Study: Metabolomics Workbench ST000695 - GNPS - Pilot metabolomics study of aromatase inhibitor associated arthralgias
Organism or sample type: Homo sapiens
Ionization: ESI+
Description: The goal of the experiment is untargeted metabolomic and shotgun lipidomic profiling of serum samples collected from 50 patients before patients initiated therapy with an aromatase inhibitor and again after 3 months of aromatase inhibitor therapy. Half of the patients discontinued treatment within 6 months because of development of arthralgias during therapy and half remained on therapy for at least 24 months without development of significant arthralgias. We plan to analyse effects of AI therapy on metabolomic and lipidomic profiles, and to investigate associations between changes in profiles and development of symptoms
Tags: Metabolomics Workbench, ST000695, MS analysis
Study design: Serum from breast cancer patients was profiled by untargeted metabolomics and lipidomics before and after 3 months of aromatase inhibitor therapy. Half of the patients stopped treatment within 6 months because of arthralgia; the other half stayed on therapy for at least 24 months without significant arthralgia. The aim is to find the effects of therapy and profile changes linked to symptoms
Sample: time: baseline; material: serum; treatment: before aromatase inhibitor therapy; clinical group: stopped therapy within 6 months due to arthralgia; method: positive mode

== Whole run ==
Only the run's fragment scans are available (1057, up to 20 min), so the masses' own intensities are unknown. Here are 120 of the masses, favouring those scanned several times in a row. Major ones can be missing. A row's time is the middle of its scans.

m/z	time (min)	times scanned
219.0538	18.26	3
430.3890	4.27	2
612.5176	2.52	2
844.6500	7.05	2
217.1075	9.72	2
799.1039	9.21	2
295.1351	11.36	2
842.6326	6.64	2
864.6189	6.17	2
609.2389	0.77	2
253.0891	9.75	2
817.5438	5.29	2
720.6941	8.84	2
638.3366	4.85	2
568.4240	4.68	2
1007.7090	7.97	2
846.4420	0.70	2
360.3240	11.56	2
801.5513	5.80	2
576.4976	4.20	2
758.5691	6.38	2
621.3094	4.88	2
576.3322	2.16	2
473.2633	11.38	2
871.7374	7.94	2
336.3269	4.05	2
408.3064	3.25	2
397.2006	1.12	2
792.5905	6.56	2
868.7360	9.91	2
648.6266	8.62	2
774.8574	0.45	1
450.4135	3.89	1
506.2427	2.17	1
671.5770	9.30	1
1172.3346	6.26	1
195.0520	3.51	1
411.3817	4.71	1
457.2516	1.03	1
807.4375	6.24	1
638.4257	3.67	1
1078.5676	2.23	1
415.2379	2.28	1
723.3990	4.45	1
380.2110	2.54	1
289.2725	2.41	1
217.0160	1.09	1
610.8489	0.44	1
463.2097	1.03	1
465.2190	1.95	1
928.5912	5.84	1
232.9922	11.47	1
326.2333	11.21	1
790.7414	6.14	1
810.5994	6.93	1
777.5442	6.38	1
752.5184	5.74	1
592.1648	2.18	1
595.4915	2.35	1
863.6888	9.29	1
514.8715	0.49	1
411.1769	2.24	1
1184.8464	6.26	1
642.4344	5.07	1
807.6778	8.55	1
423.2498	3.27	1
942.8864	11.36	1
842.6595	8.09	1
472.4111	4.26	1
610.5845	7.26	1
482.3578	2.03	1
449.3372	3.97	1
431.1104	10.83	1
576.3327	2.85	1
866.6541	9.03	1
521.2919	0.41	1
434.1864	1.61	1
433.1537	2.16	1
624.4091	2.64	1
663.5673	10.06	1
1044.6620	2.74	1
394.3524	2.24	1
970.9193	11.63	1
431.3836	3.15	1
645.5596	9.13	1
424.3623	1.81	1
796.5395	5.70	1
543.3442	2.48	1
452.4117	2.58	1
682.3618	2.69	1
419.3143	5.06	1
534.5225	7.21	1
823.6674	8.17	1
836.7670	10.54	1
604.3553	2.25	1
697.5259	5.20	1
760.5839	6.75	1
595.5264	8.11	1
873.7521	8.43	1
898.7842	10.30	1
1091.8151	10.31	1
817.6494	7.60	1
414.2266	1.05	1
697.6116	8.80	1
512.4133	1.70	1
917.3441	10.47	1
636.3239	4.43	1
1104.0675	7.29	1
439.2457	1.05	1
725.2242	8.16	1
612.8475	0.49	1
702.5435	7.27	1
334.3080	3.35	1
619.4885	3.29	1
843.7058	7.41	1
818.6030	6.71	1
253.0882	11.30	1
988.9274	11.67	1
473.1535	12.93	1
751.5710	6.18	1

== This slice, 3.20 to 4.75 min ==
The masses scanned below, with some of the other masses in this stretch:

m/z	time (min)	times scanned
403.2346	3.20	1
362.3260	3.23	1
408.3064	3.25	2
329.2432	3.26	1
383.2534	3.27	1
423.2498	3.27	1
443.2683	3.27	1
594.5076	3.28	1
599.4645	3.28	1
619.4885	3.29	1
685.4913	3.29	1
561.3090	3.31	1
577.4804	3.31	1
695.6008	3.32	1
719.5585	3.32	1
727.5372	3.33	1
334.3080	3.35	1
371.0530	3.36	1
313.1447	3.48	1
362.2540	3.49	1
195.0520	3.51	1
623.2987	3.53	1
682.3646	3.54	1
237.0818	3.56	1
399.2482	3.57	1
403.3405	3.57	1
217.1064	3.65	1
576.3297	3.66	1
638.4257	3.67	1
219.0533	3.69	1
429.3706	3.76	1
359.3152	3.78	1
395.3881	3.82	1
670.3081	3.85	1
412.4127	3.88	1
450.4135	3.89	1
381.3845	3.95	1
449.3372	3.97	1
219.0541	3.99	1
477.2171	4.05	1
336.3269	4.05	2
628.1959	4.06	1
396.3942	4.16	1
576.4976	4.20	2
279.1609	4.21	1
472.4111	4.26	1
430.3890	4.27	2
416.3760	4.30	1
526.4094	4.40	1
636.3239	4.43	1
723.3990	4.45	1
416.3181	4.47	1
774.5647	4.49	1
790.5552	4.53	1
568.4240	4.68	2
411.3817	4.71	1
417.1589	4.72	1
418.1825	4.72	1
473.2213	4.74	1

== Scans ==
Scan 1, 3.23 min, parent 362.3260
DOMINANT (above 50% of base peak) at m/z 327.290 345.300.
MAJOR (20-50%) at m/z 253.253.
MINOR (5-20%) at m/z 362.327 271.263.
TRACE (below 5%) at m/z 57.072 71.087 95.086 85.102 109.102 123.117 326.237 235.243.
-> Likely the lipid MG 17:0 (C20H40O4, [M+NH4]+).
Peak formulas, by exact mass:
  362.327 C20H44NO4+ precursor
  345.300 C20H41O4+ (NH3 lost)
  327.290 C20H39O3+ (H2O + NH3 lost)
  271.263 C17H35O2+ (C3H9NO2 lost)
  253.253 C17H33O+

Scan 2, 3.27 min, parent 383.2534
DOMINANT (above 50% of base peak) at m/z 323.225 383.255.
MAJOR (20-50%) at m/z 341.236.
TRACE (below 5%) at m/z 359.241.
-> Elutes with scan 1, and the two masses fit one molecule, C20H40O4, as [M+NH4]+ there and [M+K]+ here. That would make the ion C20H40KO4+.

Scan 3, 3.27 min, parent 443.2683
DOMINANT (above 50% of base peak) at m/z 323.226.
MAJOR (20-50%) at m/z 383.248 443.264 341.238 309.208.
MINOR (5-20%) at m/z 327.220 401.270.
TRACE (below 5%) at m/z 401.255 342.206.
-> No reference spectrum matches. Ranked ion formulas (unconfirmed): C21H39N4O4S+ 0.09. Neutral losses: C2H4O2 to 383.248.

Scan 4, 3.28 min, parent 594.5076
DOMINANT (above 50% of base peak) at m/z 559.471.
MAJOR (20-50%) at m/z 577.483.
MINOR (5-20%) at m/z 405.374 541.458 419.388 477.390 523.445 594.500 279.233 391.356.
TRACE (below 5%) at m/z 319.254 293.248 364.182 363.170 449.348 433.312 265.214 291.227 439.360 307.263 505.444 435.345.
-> C36H68NO5+; most likely C36H64O5 as [M+NH4]+. No structure assigned.
Peak formulas, by exact mass:
  577.483 C36H65O5+ (NH3 lost)
  559.471 C36H63O4+ (H2O + NH3 lost)
  419.388 C28H51O2+ (C8H17NO3 lost)
  405.374 C27H49O2+ (C9H19NO3 lost)
  391.356 C26H47O2+
  293.248 C19H33O2+
  279.233 C18H31O2+

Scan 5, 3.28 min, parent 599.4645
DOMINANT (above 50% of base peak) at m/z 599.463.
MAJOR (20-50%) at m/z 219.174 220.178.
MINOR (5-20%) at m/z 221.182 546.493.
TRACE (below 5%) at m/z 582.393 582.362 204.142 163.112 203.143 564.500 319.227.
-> Comes out with scan 4, and together they fit one molecule, C36H64O5, as [M+NH4]+ there and [M+Na]+ here. That would make the ion C36H64NaO5+.

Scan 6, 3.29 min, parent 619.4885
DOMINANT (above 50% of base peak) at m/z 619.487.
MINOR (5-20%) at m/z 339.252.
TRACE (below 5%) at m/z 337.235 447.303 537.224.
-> C36H68NaO6+; most likely C36H68O6 as [M+Na]+. No structure assigned. Another ion of the same compound would help confirm this.

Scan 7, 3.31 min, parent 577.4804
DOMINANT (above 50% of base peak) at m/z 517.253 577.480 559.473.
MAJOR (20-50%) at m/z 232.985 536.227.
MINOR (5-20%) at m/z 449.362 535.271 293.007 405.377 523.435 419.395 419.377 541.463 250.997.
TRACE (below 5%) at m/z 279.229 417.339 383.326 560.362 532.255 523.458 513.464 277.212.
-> Elutes with scan 4, and the two masses fit one molecule, C36H64O5, as [M+NH4]+ there and [M+H]+ here. So this ion is probably C36H65O5+.

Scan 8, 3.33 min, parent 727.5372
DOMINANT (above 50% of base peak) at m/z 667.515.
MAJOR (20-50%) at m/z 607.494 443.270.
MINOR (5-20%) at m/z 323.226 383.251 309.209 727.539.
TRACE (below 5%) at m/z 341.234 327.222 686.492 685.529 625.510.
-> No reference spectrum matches. Ranked ion formulas (unconfirmed): C40H76N2O7P+ 0.22. Neutral losses: C2H4O2 to 667.515.

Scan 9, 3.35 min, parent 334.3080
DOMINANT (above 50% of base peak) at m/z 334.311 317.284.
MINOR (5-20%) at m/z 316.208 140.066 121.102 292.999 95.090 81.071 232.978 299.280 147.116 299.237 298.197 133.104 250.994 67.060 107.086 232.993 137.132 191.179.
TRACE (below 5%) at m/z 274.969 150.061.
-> Tentative composition C22H40NO+. A better scan would help confirm this.
Peak formulas, by exact mass:
  334.311 C22H40NO+ precursor
  317.284 C22H37O+ (NH3 lost)
  191.179 C14H23+ (C8H17NO lost)
  137.132 C10H17+ (C12H23NO lost)
  121.102 C9H13+
  107.086 C8H11+
  81.071 C6H9+

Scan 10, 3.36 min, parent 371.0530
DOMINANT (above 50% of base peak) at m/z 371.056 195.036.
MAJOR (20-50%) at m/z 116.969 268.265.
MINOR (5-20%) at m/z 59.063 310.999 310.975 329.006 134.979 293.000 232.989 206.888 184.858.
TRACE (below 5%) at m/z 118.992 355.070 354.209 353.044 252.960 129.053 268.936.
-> Likely metal adduct ion. A better scan would help confirm this.

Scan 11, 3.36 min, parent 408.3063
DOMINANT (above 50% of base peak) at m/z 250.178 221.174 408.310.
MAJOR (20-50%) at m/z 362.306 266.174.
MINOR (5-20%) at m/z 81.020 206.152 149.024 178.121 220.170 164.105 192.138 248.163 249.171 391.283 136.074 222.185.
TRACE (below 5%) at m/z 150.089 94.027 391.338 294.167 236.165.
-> Tentative composition C22H43NNaO4+. Another ion of the same compound would help confirm this.
Peak formulas, by exact mass:
  408.310 C22H43NNaO4+ precursor
  391.283 C22H40NaO4+ (NH3 lost)
  362.306 C21H41NNaO2+ (CH2O2 lost)
  294.167 C14H25NNaO4+ (C8H18 lost)
  266.174 C13H25NNaO3+ (C9H18O lost)
  250.178 C13H25NNaO2+ (C9H18O2 lost)
  248.163 C13H23NNaO2+ (C9H20O2 lost)
  222.185 C14H24NO+
  221.174 C11H25O4+ (C11H18NNa lost)
  220.170 C14H22NO+
  206.152 C11H21NNaO+
  192.138 C12H18NO+
  178.121 C9H17NNaO+
  164.105 C8H15NNaO+
  150.089 C7H13NNaO+
  136.074 C6H11NNaO+
  94.027 C3H5NNaO+

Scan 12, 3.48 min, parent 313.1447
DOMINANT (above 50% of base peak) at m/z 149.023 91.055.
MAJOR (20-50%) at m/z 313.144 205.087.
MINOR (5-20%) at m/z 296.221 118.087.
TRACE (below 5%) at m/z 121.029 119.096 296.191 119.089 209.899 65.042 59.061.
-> [M+H]+ of C19H20O4; probably Benzyl butyl phthalate, CCCCOC(=O)c1ccccc1C(=O)OCc1ccccc1 or a near isomer. Likely class: Benzene and substituted derivatives.
Candidates for C19H20O4 [M+H]+, with the chance of each:
  47% Benzyl butyl phthalate, CCCCOC(=O)c1ccccc1C(=O)OCc1ccccc1
  53% something else
Peak formulas, by exact mass:
  313.144 C19H21O4+ precursor
  205.087 C12H13O3+ (C7H8O lost)
  149.023 C8H5O3+ (C11H16O lost)
  121.029 C7H5O2+ (C12H16O2 lost)
  91.055 C7H7+

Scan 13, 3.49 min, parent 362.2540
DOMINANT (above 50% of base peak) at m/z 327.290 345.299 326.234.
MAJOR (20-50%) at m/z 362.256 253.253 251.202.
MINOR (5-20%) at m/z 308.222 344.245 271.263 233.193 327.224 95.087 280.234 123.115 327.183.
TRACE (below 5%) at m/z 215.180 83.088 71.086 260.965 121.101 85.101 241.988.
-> Ion formula C18H36NO6+; adduct and structure open. A better scan would help confirm this.

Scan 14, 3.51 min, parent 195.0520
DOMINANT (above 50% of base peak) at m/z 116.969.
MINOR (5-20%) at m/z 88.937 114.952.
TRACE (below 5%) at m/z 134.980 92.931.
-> Likely inorganic or metal-containing ion.

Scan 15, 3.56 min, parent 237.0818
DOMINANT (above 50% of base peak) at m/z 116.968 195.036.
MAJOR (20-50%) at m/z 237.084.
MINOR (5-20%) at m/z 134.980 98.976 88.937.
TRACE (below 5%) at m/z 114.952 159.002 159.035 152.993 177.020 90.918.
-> Likely inorganic or metal-containing ion.

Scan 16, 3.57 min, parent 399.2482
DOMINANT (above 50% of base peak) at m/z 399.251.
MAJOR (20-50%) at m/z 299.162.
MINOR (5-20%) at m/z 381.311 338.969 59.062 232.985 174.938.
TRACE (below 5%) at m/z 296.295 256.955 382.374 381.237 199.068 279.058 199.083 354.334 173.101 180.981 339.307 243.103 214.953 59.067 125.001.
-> [M+H]+ of C18H39O7P; best candidate, uncertain: Tri(butoxyethyl)phosphate, CCCCOCCOP(=O)(OCCOCCCC)OCCOCCCC.

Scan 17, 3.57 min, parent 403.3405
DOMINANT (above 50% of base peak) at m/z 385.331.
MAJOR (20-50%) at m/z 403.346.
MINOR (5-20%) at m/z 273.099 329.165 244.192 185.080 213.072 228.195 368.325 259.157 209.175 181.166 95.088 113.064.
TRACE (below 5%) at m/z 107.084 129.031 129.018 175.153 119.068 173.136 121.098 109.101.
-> C23H47O5+; most likely C23H46O5 as [M+H]+. No structure assigned. A better scan would help confirm this.
Candidates for C23H46O5 [M+H]+, with the chance of each:
  31% [3-hydroxy-2,2-bis(hydroxymethyl)propyl] octadecanoate, CCCCCCCCCCCCCCCCCC(=O)OCC(CO)(CO)CO
  6% [2-hydroxy-3-(2-hydroxyethoxy)propyl] octadecanoate, CCCCCCCCCCCCCCCCCC(=O)OCC(O)COCCO
  6% CC(CCC(C(=O)OCC(CO)(CO)CO)C(C)CC(C)(C)C)CC(C)(C)C
  4% CC(C)CCCCCCCCCCCCCCC(=O)OCC(CO)(CO)CO
  53% something else
Peak formulas, by exact mass:
  403.346 C23H47O5+ precursor
  385.331 C23H45O4+ (H2O lost)

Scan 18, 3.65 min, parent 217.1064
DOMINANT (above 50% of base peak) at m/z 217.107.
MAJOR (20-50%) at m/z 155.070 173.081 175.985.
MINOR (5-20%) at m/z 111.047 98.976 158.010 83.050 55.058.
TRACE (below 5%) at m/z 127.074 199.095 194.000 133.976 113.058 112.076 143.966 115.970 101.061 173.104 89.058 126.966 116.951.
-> [M+H]+ of C10H16O5; probably Lactone G (AA-DEG), O=C1CCCCC(=O)OCCOCCO1 or a near isomer.
Candidates, with the chance of each:
  33% Lactone G (AA-DEG), O=C1CCCCC(=O)OCCOCCO1 as [M+H]+
  7% bis(2-hydroxyethyl) hexanedioate, O=C(CCCCC(=O)OCCO)OCCO as [M+H-H2O]+
  60% something else
Peak formulas, by exact mass:
  217.107 C10H17O5+ precursor
  173.081 C8H13O4+ (C2H4O lost)
  155.070 C8H11O3+ (C2H6O2 lost)
  127.074 C7H11O2+ (C3H6O3 lost)
  83.050 C5H7O+ (C5H10O4 lost)

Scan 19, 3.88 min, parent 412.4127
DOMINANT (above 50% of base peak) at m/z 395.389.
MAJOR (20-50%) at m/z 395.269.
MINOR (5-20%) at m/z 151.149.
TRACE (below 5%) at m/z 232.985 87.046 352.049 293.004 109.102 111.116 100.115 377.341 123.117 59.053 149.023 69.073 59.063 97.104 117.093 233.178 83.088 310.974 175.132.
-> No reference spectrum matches. Ranked ion formulas (unconfirmed): C26H54NO2+ 0.84. The first would be C26H53NO2 as [M+H]+. If C26H54NO2+: assigned product ions: 395.389 C26H51O2+, 151.149 C11H19+. Neutral losses: NH3 to 395.389.

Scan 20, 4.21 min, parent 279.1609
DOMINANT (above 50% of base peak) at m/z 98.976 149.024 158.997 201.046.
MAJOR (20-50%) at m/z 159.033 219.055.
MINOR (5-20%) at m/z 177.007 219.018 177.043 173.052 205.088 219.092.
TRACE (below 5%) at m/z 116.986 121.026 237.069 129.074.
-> Likely calcium adduct ion: CaC13H28O2Na+.

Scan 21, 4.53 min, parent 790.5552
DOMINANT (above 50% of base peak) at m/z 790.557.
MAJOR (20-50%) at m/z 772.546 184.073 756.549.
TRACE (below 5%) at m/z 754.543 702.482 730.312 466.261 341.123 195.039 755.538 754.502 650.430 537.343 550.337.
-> Tentative composition C42H81NO10P+.
Peak formulas, by exact mass:
  790.557 C42H81NO10P+ precursor
  772.546 C42H79NO9P+ (H2O lost)
  754.543 C42H77NO8P+ (2 H2O lost)
  184.073 C5H15NO4P+

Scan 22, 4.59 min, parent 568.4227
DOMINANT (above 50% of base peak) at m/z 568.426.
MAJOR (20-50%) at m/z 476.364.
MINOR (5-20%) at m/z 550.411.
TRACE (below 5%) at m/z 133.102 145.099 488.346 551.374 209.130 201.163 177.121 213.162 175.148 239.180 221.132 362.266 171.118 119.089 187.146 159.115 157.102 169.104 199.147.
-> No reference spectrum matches. No formula scored well. Neutral losses: H2O to 550.411. By mass alone: 171.118 C13H15+, 157.102 C12H13+, 133.102 C10H13+.

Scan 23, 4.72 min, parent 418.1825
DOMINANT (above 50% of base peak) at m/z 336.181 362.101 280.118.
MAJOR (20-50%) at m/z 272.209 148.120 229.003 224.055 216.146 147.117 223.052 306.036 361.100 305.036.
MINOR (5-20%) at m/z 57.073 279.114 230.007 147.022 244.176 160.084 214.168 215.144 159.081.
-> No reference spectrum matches. No formula scored well. By mass alone: 147.117 C11H15+.

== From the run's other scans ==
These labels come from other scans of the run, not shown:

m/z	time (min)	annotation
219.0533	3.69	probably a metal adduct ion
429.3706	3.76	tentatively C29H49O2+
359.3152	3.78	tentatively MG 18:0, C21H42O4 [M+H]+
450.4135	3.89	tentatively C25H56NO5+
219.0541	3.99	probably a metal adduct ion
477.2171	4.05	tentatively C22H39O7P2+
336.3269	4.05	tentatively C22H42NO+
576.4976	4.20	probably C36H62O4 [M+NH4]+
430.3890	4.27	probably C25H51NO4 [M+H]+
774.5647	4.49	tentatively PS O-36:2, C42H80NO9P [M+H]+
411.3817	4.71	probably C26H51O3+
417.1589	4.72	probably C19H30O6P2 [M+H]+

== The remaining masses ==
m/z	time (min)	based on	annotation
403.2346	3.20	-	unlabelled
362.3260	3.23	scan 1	likely MG 17:0, C20H40O4 [M+NH4]+
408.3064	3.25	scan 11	tentatively C22H43NNaO4+
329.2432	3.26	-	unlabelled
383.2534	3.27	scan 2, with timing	probably [M+K]+ of the molecule that gives 362.3260 (likely MG 17:0)
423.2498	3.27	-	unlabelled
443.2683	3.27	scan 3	unlabelled
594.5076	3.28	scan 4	probably C36H64O5 [M+NH4]+
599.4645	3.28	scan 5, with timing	probably [M+Na]+ of the molecule that gives 594.5076 (C36H64O5)
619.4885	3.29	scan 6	probably C36H68O6 [M+Na]+
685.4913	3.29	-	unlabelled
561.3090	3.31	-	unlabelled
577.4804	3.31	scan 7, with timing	probably [M+H]+ of the molecule that gives 594.5076 (C36H64O5)
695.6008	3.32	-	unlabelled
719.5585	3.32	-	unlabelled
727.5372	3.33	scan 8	unlabelled
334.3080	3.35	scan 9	tentatively C22H40NO+
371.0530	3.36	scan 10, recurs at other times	probably a metal adduct ion (perhaps background, or a peak's tail)
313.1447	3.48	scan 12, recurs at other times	likely Benzyl butyl phthalate or an isomer, C19H20O4 [M+H]+, usually a lab contaminant (perhaps background, or a peak's tail)
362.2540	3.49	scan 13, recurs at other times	probably C18H36NO6+ (perhaps background, or a peak's tail)
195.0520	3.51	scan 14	probably an inorganic or metal-containing ion
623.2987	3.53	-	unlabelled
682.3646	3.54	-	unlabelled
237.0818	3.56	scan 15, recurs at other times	probably an inorganic or metal-containing ion (perhaps background, or a peak's tail)
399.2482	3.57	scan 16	tentatively Tri(butoxyethyl)phosphate, C18H39O7P [M+H]+, usually a lab contaminant
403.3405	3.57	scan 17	probably C23H46O5 [M+H]+
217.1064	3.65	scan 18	likely Lactone G (AA-DEG) or an isomer, C10H16O5 [M+H]+, usually a lab contaminant
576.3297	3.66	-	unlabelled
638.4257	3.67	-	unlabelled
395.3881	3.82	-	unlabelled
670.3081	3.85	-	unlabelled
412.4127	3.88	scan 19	unlabelled
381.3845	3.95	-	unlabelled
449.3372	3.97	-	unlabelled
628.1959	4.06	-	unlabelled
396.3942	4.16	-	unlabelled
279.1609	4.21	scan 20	probably a calcium adduct ion
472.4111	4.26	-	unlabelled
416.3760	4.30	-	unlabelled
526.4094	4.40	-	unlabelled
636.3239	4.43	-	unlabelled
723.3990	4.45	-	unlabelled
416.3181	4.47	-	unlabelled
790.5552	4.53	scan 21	tentatively C42H81NO10P+
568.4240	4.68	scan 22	unlabelled
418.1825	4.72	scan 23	unlabelled
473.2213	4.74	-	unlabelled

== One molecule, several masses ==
- At 3.23 min, 2 masses probably come from one molecule, likely MG 17:0 (C20H40O4): 362.3260 [M+NH4]+ and 383.2534 [M+K]+.
- At 3.28 min, 3 masses probably come from one molecule, C36H64O5: 594.5076 [M+NH4]+, 577.4804 [M+H]+ and 599.4645 [M+Na]+.